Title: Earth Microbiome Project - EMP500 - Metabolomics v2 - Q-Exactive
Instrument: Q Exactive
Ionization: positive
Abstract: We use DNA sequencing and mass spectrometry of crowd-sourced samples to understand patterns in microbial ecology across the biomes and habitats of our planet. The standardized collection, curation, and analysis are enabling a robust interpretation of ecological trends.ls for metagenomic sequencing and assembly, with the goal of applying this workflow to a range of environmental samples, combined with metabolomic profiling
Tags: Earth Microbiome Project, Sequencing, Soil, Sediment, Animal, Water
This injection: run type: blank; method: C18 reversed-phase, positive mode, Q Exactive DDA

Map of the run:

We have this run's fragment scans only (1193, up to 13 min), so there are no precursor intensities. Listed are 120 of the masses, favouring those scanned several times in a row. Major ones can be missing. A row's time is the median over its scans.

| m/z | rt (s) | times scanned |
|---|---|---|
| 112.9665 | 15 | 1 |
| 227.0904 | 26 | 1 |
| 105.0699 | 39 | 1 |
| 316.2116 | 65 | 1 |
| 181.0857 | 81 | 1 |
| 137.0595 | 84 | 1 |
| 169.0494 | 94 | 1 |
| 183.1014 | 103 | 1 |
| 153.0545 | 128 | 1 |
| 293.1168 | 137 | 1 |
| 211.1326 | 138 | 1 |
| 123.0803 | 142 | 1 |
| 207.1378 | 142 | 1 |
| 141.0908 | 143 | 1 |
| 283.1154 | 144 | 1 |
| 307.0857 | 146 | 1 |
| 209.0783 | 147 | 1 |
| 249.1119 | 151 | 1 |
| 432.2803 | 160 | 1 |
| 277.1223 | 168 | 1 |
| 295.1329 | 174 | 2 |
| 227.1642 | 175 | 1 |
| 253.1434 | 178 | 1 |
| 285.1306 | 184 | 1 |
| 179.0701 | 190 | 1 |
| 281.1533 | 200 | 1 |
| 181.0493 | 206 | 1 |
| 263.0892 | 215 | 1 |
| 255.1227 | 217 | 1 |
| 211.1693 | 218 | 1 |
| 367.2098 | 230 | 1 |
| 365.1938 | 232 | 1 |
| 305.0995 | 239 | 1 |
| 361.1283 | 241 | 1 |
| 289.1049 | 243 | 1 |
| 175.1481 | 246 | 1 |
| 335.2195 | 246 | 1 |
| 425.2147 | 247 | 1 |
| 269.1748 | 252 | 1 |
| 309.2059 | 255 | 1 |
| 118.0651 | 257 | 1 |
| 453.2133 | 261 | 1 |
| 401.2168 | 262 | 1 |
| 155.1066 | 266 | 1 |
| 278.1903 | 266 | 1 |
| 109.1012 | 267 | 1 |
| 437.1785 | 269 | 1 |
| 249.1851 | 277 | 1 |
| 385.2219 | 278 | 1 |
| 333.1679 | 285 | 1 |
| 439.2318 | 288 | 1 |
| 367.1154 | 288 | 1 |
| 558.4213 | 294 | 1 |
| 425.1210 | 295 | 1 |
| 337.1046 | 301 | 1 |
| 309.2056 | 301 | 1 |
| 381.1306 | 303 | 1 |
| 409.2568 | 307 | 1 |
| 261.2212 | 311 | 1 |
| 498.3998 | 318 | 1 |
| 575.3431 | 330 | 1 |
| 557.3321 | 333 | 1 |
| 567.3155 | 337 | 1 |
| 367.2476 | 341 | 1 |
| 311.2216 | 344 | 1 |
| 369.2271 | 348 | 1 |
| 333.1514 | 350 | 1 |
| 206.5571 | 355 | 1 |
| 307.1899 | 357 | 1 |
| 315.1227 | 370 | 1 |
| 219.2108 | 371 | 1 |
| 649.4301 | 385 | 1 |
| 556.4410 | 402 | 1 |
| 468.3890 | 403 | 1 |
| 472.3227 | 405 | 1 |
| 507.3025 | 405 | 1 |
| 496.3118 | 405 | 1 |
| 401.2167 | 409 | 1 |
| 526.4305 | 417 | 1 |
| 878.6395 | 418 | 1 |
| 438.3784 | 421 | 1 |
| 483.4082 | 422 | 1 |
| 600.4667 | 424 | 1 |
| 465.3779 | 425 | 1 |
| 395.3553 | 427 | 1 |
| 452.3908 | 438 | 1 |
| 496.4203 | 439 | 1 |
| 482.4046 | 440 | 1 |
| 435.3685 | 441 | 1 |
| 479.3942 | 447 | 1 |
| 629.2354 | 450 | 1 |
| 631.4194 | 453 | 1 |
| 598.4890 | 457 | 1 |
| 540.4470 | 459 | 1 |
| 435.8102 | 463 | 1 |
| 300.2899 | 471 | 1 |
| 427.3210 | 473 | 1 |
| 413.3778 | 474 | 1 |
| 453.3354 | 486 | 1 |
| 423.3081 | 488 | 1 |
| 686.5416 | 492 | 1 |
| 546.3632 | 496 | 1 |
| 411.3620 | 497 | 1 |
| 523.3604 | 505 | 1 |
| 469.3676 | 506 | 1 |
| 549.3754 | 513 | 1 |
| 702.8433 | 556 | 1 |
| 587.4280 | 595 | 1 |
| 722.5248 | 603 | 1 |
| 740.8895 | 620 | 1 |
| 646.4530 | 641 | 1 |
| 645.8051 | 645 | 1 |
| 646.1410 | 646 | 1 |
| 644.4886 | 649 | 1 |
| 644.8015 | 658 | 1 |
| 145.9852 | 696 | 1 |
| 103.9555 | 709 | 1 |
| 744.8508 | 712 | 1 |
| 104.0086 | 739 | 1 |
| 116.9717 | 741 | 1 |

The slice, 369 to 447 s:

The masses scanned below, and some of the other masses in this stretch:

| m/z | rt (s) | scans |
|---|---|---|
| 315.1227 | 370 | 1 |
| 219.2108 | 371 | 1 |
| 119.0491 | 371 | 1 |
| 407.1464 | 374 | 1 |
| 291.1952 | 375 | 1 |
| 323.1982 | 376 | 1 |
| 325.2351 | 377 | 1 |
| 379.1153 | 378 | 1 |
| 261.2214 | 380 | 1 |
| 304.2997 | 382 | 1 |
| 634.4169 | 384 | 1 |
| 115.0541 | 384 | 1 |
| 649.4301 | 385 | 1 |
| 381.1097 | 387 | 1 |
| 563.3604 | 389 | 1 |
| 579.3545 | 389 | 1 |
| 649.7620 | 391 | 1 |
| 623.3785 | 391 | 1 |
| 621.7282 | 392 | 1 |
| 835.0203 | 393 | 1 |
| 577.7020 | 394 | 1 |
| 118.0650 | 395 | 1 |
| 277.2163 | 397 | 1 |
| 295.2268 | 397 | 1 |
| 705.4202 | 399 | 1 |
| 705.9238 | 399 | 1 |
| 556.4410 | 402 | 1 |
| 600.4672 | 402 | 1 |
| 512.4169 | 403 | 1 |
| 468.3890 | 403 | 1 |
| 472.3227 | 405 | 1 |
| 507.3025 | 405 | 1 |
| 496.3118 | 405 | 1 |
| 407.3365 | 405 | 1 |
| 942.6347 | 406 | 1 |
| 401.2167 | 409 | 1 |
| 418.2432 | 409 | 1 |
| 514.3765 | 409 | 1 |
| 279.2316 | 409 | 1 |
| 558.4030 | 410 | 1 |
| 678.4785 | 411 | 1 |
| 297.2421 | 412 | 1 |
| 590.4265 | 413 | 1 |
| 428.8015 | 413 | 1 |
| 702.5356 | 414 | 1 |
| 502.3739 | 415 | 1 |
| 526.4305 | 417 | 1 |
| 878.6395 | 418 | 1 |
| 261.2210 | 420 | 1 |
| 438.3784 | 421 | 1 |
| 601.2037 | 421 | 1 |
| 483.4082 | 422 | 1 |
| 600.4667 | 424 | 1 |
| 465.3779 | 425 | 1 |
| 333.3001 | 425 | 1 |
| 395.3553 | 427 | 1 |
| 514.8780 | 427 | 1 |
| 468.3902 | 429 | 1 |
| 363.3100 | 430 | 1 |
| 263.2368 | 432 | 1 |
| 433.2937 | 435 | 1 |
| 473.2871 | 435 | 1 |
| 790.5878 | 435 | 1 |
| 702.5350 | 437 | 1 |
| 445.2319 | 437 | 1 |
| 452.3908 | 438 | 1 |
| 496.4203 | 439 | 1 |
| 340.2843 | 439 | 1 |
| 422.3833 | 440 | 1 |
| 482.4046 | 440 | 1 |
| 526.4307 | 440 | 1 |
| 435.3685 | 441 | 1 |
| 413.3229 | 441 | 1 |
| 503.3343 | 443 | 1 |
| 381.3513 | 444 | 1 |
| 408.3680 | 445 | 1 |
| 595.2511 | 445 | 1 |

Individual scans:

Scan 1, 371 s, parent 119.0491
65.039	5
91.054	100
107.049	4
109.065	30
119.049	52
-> Ion formula C8H7O+; adduct and structure open.
Annotated peaks: 119.049 precursor; 91.054 C7H7+ (CO lost); 65.039 C5H5+ (C3H2O lost)

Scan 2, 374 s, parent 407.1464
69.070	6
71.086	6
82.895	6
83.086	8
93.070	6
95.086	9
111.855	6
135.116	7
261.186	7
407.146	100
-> Tentative composition C22H24NaO6+.
Annotated peaks: 407.146 precursor; 135.116 C10H15+; 95.086 C7H11+; 93.070 C7H9+; 83.086 C6H11+; 71.086 C5H11+; 69.070 C5H9+

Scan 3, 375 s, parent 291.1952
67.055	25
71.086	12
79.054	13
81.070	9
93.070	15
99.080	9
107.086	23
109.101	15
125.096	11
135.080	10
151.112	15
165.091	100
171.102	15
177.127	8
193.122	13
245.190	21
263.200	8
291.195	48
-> Ion formula C18H27O3+; adduct and structure open.
Annotated peaks: 291.195 precursor; 263.200 C17H27O2+ (CO lost); 245.190 C17H25O+ (CH2O2 lost); 193.122 C12H17O2+ (C6H10O lost); 177.127 C12H17O+ (C6H10O2 lost); 171.102 C9H15O3+ (C9H12 lost); 165.091 C10H13O2+ (C8H14O lost); 151.112 C10H15O+ (C8H12O2 lost); 135.080 C9H11O+ (C9H16O2 lost); 125.096 C8H13O+ (C10H14O2 lost); 109.101 C8H13+ (C10H14O3 lost); 107.086 C8H11+ (C10H16O3 lost); 99.080 C6H11O+ (C12H16O2 lost); 93.070 C7H9+ (C11H18O3 lost); 81.070 C6H9+; 79.054 C6H7+; 71.086 C5H11+; 67.055 C5H7+

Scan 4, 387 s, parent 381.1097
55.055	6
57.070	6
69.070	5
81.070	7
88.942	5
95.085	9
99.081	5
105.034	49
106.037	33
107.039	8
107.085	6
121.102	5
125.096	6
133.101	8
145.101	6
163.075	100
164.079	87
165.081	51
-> Tentative composition C20H22KO5+.

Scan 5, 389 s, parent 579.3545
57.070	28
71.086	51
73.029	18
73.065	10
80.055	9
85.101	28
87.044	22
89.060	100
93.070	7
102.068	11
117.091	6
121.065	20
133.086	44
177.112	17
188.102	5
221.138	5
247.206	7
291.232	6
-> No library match. Candidate ion formulas, none certain: C32H51O9+, score 0.16. By mass alone: 133.086 C6H13O3+, 121.065 C8H9O+, 117.091 C6H13O2+, 93.070 C7H9+, 89.060 C4H9O2+, 87.044 C4H7O2+, 85.101 C6H13+, 73.065 C4H9O+, 73.029 C3H5O2+, 71.086 C5H11+, 57.070 C4H9+. Often a marker: 133.086 (polyethylene glycol unit), 89.060 (polyethylene glycol unit); isomers are possible.

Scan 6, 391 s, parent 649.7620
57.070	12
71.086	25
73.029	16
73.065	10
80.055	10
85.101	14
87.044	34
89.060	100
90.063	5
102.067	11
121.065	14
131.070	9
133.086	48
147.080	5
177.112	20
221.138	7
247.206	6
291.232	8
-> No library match. No formula scored well. By mass alone: 133.086 C6H13O3+, 131.070 C6H11O3+, 121.065 C8H9O+, 89.060 C4H9O2+, 87.044 C4H7O2+, 85.101 C6H13+, 73.065 C4H9O+, 73.029 C3H5O2+, 71.086 C5H11+, 57.070 C4H9+. Often a marker: 133.086 (polyethylene glycol unit), 89.060 (polyethylene glycol unit); isomers are possible.

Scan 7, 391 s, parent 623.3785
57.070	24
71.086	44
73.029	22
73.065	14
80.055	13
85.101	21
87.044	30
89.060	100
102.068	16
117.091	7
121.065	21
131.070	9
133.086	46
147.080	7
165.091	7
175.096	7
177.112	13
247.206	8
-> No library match. Candidate ion formulas, none certain: C34H55O10+, score 0.77. The first would be C34H54O10 as [M+H]+. Assuming C34H55O10+: peaks explained: 247.206 C17H27O+, 175.096 C8H15O4+, 165.091 C10H13O2+, 147.080 C10H11O+, 131.070 C6H11O3+, 121.065 C8H9O+, 117.091 C6H13O2+, 87.044 C4H7O2+, 85.101 C6H13+, 73.065 C4H9O+, 73.029 C3H5O2+, 71.086 C5H11+, 57.070 C4H9+.

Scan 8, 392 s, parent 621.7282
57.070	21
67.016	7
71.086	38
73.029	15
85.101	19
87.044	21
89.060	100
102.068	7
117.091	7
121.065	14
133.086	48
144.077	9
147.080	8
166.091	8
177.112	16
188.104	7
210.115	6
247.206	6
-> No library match. No formula scored well. By mass alone: 144.077 C5H10N3O2+, 133.086 C6H13O3+, 121.065 C8H9O+, 117.091 C6H13O2+, 89.060 C4H9O2+, 87.044 C4H7O2+, 85.101 C6H13+, 73.029 C3H5O2+, 71.086 C5H11+. Often a marker: 133.086 (polyethylene glycol unit), 89.060 (polyethylene glycol unit); isomers are possible.

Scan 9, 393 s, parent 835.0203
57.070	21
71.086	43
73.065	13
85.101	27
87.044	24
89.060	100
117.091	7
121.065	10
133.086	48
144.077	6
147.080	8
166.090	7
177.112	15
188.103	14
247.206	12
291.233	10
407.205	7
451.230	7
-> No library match. No formula scored well. By mass alone: 144.077 C5H10N3O2+, 133.086 C6H13O3+, 121.065 C8H9O+, 117.091 C6H13O2+, 89.060 C4H9O2+, 87.044 C4H7O2+, 85.101 C6H13+, 73.065 C4H9O+, 71.086 C5H11+, 57.070 C4H9+. Often a marker: 133.086 (polyethylene glycol unit), 89.060 (polyethylene glycol unit); isomers are possible.

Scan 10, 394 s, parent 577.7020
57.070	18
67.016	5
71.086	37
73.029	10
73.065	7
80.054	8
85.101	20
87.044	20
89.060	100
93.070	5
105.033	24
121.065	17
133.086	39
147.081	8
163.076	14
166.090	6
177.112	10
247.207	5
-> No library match. No formula scored well. By mass alone: 133.086 C6H13O3+, 121.065 C8H9O+, 89.060 C4H9O2+, 87.044 C4H7O2+, 85.101 C6H13+, 73.065 C4H9O+, 73.029 C3H5O2+, 71.086 C5H11+, 57.070 C4H9+. Often a marker: 133.086 (polyethylene glycol unit), 89.060 (polyethylene glycol unit); isomers are possible.

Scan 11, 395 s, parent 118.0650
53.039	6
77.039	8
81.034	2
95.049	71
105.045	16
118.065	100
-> Tentative composition C8H8N+.

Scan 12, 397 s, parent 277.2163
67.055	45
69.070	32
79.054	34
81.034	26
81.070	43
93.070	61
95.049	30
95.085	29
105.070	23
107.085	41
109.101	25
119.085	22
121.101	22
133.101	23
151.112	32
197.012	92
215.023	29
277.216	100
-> Ion formula C18H29O2+; adduct and structure open.
Annotated peaks: 277.216 precursor; 151.112 C10H15O+ (C8H14O lost); 133.101 C10H13+ (C8H16O2 lost); 121.101 C9H13+ (C9H16O2 lost); 119.085 C9H11+ (C9H18O2 lost); 109.101 C8H13+ (C10H16O2 lost); 107.085 C8H11+ (C10H18O2 lost); 105.070 C8H9+ (C10H20O2 lost); 95.085 C7H11+ (C11H18O2 lost); 95.049 C6H7O+ (C12H22O lost); 93.070 C7H9+ (C11H20O2 lost); 81.070 C6H9+ (C12H20O2 lost); 81.034 C5H5O+ (C13H24O lost); 79.054 C6H7+ (C12H22O2 lost); 69.070 C5H9+; 67.055 C5H7+

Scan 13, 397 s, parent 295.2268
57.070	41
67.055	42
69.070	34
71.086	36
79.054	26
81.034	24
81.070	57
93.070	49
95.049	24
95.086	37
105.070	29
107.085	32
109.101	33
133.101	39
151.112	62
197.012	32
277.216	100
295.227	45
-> A weak lead: FA 18:3;O, C18H30O3, [M+H]+.
Annotated peaks: 295.227 precursor; 277.216 C18H29O2+ (H2O lost); 151.112 C10H15O+ (C8H16O2 lost); 133.101 C10H13+ (C8H18O3 lost); 109.101 C8H13+ (C10H18O3 lost); 107.085 C8H11+ (C10H20O3 lost); 105.070 C8H9+ (C10H22O3 lost); 95.086 C7H11+; 95.049 C6H7O+; 93.070 C7H9+; 81.070 C6H9+; 81.034 C5H5O+; 79.054 C6H7+; 71.086 C5H11+; 69.070 C5H9+; 67.055 C5H7+; 57.070 C4H9+

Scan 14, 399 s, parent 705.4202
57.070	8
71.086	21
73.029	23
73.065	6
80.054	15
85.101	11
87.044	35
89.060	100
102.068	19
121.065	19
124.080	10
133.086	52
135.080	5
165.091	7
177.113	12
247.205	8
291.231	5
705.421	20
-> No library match. Candidate ion formulas, none certain: C39H61O11+, score 0.70. The first would be C39H60O11 as [M+H]+. Assuming C39H61O11+: peaks explained: 291.231 C19H31O2+, 247.205 C17H27O+, 165.091 C10H13O2+, 135.080 C9H11O+, 121.065 C8H9O+, 87.044 C4H7O2+, 85.101 C6H13+, 73.065 C4H9O+, 73.029 C3H5O2+, 71.086 C5H11+, 57.070 C4H9+.

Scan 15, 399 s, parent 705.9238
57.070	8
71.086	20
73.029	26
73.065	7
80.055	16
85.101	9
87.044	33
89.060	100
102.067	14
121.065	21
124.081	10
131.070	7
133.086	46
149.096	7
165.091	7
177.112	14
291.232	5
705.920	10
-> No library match. No formula scored well. By mass alone: 165.091 C10H13O2+, 149.096 C10H13O+, 133.086 C6H13O3+, 131.070 C6H11O3+, 121.065 C8H9O+, 89.060 C4H9O2+, 87.044 C4H7O2+, 85.101 C6H13+, 73.065 C4H9O+, 73.029 C3H5O2+, 71.086 C5H11+, 57.070 C4H9+. Often a marker: 133.086 (polyethylene glycol unit), 89.060 (polyethylene glycol unit); isomers are possible.

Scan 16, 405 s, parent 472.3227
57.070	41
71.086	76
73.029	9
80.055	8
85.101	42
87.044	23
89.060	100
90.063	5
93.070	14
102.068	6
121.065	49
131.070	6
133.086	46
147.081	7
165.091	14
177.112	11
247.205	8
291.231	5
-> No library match. No formula scored well. By mass alone: 133.086 C6H13O3+, 131.070 C6H11O3+, 121.065 C8H9O+, 93.070 C7H9+, 89.060 C4H9O2+, 87.044 C4H7O2+, 85.101 C6H13+, 73.029 C3H5O2+, 71.086 C5H11+, 57.070 C4H9+. Often a marker: 133.086 (polyethylene glycol unit), 89.060 (polyethylene glycol unit); isomers are possible.

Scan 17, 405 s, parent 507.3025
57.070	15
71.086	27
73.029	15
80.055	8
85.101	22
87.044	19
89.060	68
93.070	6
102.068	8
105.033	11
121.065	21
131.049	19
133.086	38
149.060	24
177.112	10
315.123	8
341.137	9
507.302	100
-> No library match. Candidate ion formulas, none certain: C22H43N4O9+, score 0.21. By mass alone: 133.086 C6H13O3+, 121.065 C8H9O+, 93.070 C7H9+, 89.060 C4H9O2+, 87.044 C4H7O2+, 85.101 C6H13+, 73.029 C3H5O2+, 71.086 C5H11+, 57.070 C4H9+. Often a marker: 133.086 (polyethylene glycol unit), 89.060 (polyethylene glycol unit); isomers are possible.

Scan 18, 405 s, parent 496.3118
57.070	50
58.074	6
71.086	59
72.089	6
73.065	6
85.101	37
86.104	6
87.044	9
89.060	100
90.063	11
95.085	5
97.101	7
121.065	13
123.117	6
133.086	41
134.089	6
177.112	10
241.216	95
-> Tentative composition C23H46NO10+.
Annotated peaks: 241.216 C15H29O2+; 177.112 C8H17O4+; 133.086 C6H13O3+; 123.117 C9H15+; 121.065 C8H9O+; 97.101 C7H13+; 95.085 C7H11+; 89.060 C4H9O2+; 87.044 C4H7O2+; 85.101 C6H13+; 73.065 C4H9O+; 71.086 C5H11+; 57.070 C4H9+

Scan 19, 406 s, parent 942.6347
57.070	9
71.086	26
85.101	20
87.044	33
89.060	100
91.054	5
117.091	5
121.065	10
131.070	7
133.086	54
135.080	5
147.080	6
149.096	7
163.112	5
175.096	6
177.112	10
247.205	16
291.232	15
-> Tentatively CCCCCCCCCc1ccc(OCCOCCOCCOCCOCCOCCOCCOCCOCCOCCOCCOCCOCCOCCOCCOCCO)cc1 or a related isomer (C47H88O17, [M+NH4]+).
Annotated peaks: 291.232 C19H31O2+; 247.205 C17H27O+; 177.112 C8H17O4+; 175.096 C8H15O4+; 163.112 C11H15O+; 149.096 C10H13O+; 147.080 C10H11O+; 135.080 C9H11O+; 133.086 C6H13O3+; 131.070 C6H11O3+; 121.065 C8H9O+; 117.091 C6H13O2+; 91.054 C7H7+; 89.060 C4H9O2+; 87.044 C4H7O2+; 85.101 C6H13+; 71.086 C5H11+; 57.070 C4H9+
Candidates for C47H88O17 [M+NH4]+, with the chance of each: CCCCCCCCCc1ccc(OCCOCCOCCOCCOCCOCCOCCOCCOCCOCCOCCOCCOCCOCCOCCOCCO)cc1: 37%; CCCCCCC(C)(C)c1ccc(OCCOCCOCCOCCOCCOCCOCCOCCOCCOCCOCCOCCOCCOCCOCCOCCO)cc1: 7%; CCCCCC(C)(CC)c1ccc(OCCOCCOCCOCCOCCOCCOCCOCCOCCOCCOCCOCCOCCOCCOCCOCCO)cc1: 6%; CCCC(C)(CC(C)C)c1ccc(OCCOCCOCCOCCOCCOCCOCCOCCOCCOCCOCCOCCOCCOCCOCCOCCO)cc1: 6%; other: 44%

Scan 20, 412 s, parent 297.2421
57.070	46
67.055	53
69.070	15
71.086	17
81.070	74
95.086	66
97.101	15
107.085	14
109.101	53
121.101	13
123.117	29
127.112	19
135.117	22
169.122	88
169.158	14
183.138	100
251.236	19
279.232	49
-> Ion formula C18H33O3+; adduct and structure open.
Annotated peaks: 279.232 C18H31O2+ (H2O lost); 251.236 C17H31O+ (CH2O2 lost); 183.138 C11H19O2+ (C7H14O lost); 169.158 C11H21O+ (C7H12O2 lost); 169.122 C10H17O2+ (C8H16O lost); 135.117 C10H15+ (C8H18O3 lost); 127.112 C8H15O+ (C10H18O2 lost); 123.117 C9H15+ (C9H18O3 lost); 121.101 C9H13+ (C9H20O3 lost); 109.101 C8H13+ (C10H20O3 lost); 107.085 C8H11+ (C10H22O3 lost); 97.101 C7H13+; 95.086 C7H11+; 81.070 C6H9+; 71.086 C5H11+; 69.070 C5H9+; 67.055 C5H7+; 57.070 C4H9+

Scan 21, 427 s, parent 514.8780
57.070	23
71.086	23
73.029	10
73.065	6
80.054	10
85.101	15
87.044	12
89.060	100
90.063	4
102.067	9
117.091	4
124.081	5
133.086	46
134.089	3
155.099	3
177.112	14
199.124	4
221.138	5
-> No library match. No formula scored well. By mass alone: 133.086 C6H13O3+, 89.060 C4H9O2+, 87.044 C4H7O2+, 85.101 C6H13+, 73.065 C4H9O+, 73.029 C3H5O2+, 71.086 C5H11+, 57.070 C4H9+. Often a marker: 133.086 (polyethylene glycol unit), 89.060 (polyethylene glycol unit); isomers are possible.

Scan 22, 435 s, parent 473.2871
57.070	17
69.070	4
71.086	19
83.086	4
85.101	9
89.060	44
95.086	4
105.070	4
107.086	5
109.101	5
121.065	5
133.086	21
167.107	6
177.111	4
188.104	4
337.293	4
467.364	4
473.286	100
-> Tentative composition C26H42NaO6+. This ion alone may not settle the call.
Annotated peaks: 473.286 precursor; 167.107 C10H15O2+; 121.065 C8H9O+; 109.101 C8H13+; 107.086 C8H11+; 105.070 C8H9+; 95.086 C7H11+; 85.101 C6H13+; 83.086 C6H11+; 71.086 C5H11+; 69.070 C5H9+; 57.070 C4H9+

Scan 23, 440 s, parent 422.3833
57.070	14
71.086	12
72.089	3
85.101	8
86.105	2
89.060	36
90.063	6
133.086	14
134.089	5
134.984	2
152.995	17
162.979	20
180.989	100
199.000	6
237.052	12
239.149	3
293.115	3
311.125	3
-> Tentative composition C23H52NO5+. Much of the strong signal is not assigned to this ion.

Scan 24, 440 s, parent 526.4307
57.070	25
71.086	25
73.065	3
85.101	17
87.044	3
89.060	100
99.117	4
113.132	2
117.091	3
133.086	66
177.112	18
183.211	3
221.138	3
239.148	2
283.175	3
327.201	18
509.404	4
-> Tentatively CCCCCCCCCCCCCOCCOCCOCCOCCOCCOCCOCCO or a related isomer (C27H56O8, [M+NH4]+). Likely class: Organooxygen compounds.
Annotated peaks: 509.404 C27H57O8+ (NH3 lost); 327.201 C14H31O8+ (C13H29N lost); 85.101 C6H13+; 71.086 C5H11+; 57.070 C4H9+

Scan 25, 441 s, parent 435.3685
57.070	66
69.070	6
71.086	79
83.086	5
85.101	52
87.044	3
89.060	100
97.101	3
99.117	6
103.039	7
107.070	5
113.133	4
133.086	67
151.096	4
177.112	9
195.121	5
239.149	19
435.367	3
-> Tentatively CCCCCCCCCCCCCCOCCOCCOCCOCCOCCO or a related isomer (C24H50O6, [M+H]+). Likely class: Organooxygen compounds.
Annotated peaks: 435.367 precursor; 239.149 C10H23O6+ (C14H28 lost); 151.096 C6H15O4+; 107.070 C4H11O3+; 103.039 C4H7O3+; 99.117 C7H15+; 85.101 C6H13+; 83.086 C6H11+; 71.086 C5H11+; 69.070 C5H9+; 57.070 C4H9+

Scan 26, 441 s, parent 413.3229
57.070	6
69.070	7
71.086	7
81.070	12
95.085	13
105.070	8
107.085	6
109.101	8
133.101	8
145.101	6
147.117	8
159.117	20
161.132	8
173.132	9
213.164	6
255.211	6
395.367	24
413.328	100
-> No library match. No formula scored well. By mass alone: 173.132 C13H17+, 161.132 C12H17+, 159.117 C12H15+, 147.117 C11H15+, 145.101 C11H13+, 133.101 C10H13+, 109.101 C8H13+, 107.085 C8H11+, 105.070 C8H9+, 95.085 C7H11+, 81.070 C6H9+, 71.086 C5H11+, 69.070 C5H9+, 57.070 C4H9+.

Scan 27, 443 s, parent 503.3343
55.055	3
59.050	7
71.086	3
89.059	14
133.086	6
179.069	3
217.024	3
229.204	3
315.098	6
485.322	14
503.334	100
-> Ion C25H52KO7+, likely [M+K]+ of C25H52O7; structure open. This ion alone may not settle the call.
Annotated peaks: 503.334 precursor; 71.086 C5H11+; 59.050 C3H7O+; 55.055 C4H7+

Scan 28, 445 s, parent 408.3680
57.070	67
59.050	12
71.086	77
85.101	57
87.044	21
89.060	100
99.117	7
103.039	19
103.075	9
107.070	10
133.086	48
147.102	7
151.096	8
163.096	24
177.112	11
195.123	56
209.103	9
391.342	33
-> Tentatively 2-[2-[2-(2-tetradecoxyethoxy)ethoxy]ethoxy]ethanol, CCCCCCCCCCCCCCOCCOCCOCCOCCO or a related isomer (C22H46O5, [M+NH4]+). Likely class: Organooxygen compounds.
Annotated peaks: 391.342 C22H47O5+ (NH3 lost); 195.123 C8H19O5+; 163.096 C7H15O4+; 151.096 C6H15O4+; 147.102 C7H15O3+; 107.070 C4H11O3+; 103.075 C5H11O2+; 103.039 C4H7O3+; 99.117 C7H15+; 87.044 C4H7O2+; 85.101 C6H13+; 71.086 C5H11+; 59.050 C3H7O+; 57.070 C4H9+
Candidates for C22H46O5 [M+NH4]+, with the chance of each: 2-[2-[2-(2-tetradecoxyethoxy)ethoxy]ethoxy]ethanol, CCCCCCCCCCCCCCOCCOCCOCCOCCO: 20%; other: 80%

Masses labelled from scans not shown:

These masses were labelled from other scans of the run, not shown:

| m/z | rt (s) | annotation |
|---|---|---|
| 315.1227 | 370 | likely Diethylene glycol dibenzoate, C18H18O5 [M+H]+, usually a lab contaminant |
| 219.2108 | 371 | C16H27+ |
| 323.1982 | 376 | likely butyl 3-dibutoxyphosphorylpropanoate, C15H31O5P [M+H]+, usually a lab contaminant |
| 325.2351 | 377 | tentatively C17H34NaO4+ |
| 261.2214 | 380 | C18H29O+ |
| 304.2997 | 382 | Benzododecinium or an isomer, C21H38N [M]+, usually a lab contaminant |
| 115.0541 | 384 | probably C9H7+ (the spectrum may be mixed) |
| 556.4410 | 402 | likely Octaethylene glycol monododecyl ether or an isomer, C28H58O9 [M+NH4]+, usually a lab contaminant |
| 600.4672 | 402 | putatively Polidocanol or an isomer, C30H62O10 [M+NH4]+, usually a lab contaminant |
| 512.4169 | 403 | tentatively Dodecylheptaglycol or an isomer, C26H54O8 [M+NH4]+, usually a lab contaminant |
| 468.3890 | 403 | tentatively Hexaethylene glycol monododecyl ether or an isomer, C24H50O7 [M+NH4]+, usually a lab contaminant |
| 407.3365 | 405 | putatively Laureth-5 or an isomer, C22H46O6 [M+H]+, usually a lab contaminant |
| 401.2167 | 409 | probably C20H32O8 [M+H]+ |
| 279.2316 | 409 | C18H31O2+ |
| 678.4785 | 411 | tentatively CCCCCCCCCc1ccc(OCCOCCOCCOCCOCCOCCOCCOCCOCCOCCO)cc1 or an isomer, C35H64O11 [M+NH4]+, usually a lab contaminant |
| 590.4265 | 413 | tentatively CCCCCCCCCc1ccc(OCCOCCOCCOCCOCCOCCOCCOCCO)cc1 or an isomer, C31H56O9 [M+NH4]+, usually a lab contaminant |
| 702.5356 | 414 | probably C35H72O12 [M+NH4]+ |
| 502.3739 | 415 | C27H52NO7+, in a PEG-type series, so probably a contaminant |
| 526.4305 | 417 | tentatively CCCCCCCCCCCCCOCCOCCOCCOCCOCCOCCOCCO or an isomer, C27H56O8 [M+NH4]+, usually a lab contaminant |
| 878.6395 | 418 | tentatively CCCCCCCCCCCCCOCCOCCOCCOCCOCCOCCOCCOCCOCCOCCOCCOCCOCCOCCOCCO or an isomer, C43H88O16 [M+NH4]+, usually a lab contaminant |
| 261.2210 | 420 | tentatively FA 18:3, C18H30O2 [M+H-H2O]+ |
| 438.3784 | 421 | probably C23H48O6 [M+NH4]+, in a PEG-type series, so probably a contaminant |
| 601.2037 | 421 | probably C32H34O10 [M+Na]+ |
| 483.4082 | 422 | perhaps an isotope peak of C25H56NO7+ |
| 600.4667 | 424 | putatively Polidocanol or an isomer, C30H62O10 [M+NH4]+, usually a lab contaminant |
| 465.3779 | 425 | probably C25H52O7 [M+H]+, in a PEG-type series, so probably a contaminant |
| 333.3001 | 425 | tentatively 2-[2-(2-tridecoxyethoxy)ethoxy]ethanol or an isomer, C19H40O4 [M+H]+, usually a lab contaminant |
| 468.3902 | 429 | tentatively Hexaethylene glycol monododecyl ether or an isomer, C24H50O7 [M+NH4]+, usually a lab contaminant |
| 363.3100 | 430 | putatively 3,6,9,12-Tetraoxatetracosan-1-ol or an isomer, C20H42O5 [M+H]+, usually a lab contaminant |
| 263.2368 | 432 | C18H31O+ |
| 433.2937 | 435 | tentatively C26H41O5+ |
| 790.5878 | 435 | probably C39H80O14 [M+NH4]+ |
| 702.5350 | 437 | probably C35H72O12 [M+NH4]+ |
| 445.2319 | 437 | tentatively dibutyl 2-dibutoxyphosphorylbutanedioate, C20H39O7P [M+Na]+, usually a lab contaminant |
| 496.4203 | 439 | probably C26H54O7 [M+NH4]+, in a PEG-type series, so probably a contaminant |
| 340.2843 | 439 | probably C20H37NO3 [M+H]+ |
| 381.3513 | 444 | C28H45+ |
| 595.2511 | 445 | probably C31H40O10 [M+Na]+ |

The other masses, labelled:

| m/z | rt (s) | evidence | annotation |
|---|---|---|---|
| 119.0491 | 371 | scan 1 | C8H7O+ |
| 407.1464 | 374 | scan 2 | tentatively C22H24NaO6+ |
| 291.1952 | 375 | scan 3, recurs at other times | C18H27O3+ (perhaps background, or a peak's tail) |
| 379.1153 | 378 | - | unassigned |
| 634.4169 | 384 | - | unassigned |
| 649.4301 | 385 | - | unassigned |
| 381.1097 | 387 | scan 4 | tentatively C20H22KO5+ |
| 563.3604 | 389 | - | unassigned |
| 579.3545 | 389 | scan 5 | unassigned |
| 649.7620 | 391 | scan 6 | unassigned |
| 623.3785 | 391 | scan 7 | unassigned |
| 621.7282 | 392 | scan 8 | unassigned |
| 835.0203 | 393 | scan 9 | unassigned |
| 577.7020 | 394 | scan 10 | unassigned |
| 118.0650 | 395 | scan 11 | tentatively C8H8N+ |
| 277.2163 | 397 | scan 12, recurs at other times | C18H29O2+ (perhaps background, or a peak's tail) |
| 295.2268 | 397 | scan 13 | tentatively FA 18:3;O, C18H30O3 [M+H]+ |
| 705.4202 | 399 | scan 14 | unassigned |
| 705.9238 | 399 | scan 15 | unassigned |
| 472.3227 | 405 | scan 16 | unassigned |
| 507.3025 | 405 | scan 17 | unassigned |
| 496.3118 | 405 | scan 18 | tentatively C23H46NO10+ |
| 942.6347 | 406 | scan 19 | tentatively CCCCCCCCCc1ccc(OCCOCCOCCOCCOCCOCCOCCOCCOCCOCCOCCOCCOCCOCCOCCOCCO)cc1 or an isomer, C47H88O17 [M+NH4]+, usually a lab contaminant |
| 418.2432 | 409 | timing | probably [M+NH4]+ of the molecule that gives 401.2167 (C20H32O8) |
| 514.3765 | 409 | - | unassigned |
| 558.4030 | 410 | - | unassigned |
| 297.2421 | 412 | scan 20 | C18H33O3+ |
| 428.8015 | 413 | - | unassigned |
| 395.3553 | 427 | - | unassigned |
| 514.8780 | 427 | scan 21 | unassigned |
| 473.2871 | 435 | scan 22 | tentatively C26H42NaO6+ |
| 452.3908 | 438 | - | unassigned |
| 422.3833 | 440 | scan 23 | tentatively C23H52NO5+ (the spectrum may be mixed), in a PEG-type series, so probably a contaminant |
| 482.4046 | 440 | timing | probably [M+NH4]+ of the molecule that gives 503.3343 (C25H52O7) |
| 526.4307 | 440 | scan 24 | tentatively CCCCCCCCCCCCCOCCOCCOCCOCCOCCOCCOCCO or an isomer, C27H56O8 [M+NH4]+, usually a lab contaminant |
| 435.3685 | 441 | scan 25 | tentatively CCCCCCCCCCCCCCOCCOCCOCCOCCOCCO or an isomer, C24H50O6 [M+H]+, usually a lab contaminant |
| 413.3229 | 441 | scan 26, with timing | probably [M+Na]+ of the molecule that gives 408.3680 (C22H46O5), usually a lab contaminant |
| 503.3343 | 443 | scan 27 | probably C25H52O7 [M+K]+ |
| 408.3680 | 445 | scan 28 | tentatively 2-[2-[2-(2-tetradecoxyethoxy)ethoxy]ethoxy]ethanol or an isomer, C22H46O5 [M+NH4]+, usually a lab contaminant |

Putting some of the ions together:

- At 409 s, 2 masses probably come from one molecule, C20H32O8: 401.2167 [M+H]+ and 418.2432 [M+NH4]+.
- At 443 s, 2 masses probably come from one molecule, C25H52O7: 503.3343 [M+K]+ and 482.4046 [M+NH4]+.
- At 445 s, 2 masses probably come from one molecule, tentatively 2-[2-[2-(2-tetradecoxyethoxy)ethoxy]ethoxy]ethanol or an isomer (C22H46O5), usually a lab contaminant: 408.3680 [M+NH4]+ and 413.3229 [M+Na]+.